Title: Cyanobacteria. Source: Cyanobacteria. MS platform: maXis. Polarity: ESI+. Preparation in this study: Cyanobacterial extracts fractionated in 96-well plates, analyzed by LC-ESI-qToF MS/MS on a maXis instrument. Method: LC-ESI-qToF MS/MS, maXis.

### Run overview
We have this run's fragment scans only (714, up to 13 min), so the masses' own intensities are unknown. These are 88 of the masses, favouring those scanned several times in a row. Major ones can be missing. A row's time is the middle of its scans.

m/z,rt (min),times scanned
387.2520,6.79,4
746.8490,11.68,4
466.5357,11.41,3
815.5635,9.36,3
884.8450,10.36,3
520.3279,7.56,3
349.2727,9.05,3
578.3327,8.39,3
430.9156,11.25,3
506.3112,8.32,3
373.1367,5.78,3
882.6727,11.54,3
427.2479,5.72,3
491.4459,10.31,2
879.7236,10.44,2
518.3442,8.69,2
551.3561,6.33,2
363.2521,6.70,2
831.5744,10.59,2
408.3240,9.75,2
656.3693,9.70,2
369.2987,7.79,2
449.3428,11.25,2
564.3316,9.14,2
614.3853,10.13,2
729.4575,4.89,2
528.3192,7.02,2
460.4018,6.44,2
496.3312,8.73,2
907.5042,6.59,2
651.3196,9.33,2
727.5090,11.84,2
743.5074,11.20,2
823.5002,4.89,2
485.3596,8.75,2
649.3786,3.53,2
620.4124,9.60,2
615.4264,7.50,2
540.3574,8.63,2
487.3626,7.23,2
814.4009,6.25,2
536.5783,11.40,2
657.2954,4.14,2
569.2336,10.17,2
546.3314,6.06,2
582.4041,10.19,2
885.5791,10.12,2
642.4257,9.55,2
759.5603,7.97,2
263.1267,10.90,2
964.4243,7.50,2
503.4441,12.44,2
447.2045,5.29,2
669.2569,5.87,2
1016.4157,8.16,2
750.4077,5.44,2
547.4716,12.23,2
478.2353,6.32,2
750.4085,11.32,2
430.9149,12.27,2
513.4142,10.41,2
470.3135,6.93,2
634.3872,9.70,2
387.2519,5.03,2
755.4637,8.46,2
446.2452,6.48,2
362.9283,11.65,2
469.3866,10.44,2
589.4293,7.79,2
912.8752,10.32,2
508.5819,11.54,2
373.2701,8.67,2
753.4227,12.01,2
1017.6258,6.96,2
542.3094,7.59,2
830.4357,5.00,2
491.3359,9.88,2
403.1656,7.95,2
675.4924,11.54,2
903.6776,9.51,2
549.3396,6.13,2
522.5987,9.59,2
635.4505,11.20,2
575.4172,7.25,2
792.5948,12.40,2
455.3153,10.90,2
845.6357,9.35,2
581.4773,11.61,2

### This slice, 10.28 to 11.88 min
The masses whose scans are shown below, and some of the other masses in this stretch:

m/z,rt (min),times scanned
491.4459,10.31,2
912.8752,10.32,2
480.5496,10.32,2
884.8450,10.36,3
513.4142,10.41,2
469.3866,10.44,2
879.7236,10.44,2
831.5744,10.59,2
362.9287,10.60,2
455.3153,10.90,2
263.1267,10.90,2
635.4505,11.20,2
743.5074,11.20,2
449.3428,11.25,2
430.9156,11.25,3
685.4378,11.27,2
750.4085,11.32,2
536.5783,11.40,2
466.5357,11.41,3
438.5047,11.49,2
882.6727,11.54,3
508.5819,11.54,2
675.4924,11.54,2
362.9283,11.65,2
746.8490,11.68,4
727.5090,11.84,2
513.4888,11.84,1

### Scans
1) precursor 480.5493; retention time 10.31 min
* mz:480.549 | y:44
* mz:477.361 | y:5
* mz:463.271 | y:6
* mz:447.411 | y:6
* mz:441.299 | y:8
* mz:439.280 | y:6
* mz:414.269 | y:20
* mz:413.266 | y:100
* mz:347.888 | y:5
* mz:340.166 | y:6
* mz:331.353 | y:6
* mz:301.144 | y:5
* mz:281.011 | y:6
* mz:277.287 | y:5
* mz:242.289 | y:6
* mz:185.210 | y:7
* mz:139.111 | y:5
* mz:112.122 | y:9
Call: Tentative composition C33H70N+. This scan alone may not settle the call. Some main peaks are unassigned, so the spectrum may be mixed.

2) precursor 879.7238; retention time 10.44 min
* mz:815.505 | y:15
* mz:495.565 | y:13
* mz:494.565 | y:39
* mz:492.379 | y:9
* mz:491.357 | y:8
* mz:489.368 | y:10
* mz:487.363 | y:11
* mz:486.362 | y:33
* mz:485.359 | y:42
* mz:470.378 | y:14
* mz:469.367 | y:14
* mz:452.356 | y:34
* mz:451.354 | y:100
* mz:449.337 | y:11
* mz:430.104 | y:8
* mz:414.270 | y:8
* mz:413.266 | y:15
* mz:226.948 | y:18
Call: Tentative composition C58H96NaO4+. This scan alone may not settle the call. Confidence 0.85.
Peak formulas, by exact mass: 491.357 = C33H47O3+

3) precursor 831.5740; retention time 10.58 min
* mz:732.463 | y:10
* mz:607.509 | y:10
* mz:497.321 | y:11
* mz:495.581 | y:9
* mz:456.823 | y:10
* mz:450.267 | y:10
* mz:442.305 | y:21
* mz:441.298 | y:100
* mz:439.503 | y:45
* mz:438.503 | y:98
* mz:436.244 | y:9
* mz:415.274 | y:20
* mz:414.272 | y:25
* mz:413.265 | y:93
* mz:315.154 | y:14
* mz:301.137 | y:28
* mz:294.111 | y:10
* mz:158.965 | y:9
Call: Tentative composition C50H80NaO8+. This scan alone may not settle the call. Confidence 0.83.
Peak formulas, by exact mass: 301.137 = C16H22NaO4+; 315.154 = C17H24NaO4+; 415.274 = C22H39O7+

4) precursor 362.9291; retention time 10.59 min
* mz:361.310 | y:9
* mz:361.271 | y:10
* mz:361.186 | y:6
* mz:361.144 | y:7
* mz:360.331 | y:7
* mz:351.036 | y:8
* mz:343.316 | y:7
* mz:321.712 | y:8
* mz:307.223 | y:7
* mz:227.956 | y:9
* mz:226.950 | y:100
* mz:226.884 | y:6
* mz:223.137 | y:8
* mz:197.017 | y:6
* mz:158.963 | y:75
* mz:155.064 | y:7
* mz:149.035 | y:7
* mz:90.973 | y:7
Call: Reads as salt cluster ion. Confidence 0.80.

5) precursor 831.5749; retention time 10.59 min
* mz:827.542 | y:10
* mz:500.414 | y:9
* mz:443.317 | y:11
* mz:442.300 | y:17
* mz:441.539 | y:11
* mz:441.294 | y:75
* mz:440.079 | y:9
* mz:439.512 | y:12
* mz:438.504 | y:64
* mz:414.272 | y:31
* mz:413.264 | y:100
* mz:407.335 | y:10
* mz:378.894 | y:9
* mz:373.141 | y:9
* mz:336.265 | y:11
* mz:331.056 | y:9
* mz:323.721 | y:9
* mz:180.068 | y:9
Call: Tentative composition C50H80NaO8+. This scan alone may not settle the call. Confidence 0.80.
Peak formulas, by exact mass: 441.294 = C26H42NaO4+

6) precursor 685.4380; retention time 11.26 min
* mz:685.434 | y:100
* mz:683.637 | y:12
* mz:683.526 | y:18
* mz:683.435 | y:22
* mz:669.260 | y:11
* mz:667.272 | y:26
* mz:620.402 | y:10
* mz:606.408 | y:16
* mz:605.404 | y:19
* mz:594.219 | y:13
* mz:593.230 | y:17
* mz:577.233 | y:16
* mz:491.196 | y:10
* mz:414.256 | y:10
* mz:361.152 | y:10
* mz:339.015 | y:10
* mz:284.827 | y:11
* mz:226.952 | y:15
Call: Tentative composition C42H63NaO4P+. Another ion of the same compound would help confirm this.

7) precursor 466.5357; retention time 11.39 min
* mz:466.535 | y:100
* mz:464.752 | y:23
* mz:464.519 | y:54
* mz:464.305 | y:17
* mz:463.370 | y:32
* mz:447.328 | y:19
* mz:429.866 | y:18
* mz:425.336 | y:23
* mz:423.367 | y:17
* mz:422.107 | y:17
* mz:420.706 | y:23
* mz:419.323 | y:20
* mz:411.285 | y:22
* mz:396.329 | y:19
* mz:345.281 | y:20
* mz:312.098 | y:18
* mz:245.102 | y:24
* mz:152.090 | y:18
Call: Tentative composition C32H68N+. This scan alone may not settle the call. Some main peaks are unassigned, so the spectrum may be mixed.

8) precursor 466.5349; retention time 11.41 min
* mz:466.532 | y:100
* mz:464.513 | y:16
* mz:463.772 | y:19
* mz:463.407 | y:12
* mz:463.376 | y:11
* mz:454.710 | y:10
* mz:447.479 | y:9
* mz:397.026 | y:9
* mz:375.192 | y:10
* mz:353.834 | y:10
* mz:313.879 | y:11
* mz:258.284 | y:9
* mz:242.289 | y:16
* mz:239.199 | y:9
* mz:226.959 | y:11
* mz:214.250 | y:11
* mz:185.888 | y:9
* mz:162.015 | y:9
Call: Tentative composition C32H68N+. This scan alone may not settle the call.

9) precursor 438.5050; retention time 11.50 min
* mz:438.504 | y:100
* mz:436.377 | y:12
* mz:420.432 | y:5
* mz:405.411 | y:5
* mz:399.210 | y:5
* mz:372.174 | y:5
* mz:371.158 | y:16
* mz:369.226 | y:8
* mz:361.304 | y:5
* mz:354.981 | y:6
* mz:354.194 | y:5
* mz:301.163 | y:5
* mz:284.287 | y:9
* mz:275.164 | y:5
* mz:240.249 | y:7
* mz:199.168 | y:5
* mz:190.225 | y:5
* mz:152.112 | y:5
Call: Tentative composition C30H64N+. This scan alone may not settle the call.

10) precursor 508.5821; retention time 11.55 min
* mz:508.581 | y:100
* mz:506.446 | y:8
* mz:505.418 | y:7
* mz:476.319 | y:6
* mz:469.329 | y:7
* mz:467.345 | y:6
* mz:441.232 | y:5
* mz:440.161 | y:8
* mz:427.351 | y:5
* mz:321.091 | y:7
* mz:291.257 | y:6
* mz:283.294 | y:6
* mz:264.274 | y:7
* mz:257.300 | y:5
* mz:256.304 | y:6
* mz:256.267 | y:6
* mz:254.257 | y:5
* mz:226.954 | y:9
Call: The ion is C35H74N+. This scan alone may not settle the call.

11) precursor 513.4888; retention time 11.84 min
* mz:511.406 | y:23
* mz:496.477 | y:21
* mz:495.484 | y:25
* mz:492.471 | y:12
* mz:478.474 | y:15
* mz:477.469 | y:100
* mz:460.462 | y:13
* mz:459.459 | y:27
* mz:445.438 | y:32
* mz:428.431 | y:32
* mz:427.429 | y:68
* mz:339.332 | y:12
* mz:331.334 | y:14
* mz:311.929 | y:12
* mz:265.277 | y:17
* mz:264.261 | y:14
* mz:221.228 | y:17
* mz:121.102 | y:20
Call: Tentative composition C32H65O4+. Confidence 0.81.
Peak formulas, by exact mass: 121.102 = C9H13+; 221.228 = C16H29+; 427.429 = C31H55+; 445.438 = C31H57O+; 459.459 = C32H59O+ (3 H2O lost); 477.469 = C32H61O2+ (2 H2O lost)

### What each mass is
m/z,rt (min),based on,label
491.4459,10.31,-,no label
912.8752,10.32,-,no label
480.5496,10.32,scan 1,tentatively C33H70N+ (the spectrum may be mixed)
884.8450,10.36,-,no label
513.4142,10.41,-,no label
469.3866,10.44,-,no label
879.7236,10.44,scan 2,tentatively C58H96NaO4+
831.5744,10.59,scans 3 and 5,tentatively C50H80NaO8+
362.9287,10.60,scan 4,probably a salt cluster ion
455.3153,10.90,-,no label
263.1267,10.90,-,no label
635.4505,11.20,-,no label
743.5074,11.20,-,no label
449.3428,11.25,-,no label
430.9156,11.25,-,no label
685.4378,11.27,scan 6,tentatively C42H63NaO4P+
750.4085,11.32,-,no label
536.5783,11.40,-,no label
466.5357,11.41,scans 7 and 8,tentatively C32H68N+ (the spectrum may be mixed)
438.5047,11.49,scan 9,tentatively C30H64N+
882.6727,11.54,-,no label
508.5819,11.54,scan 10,probably C35H74N+
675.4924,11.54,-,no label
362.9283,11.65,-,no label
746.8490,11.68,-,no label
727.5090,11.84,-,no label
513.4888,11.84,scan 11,tentatively C32H65O4+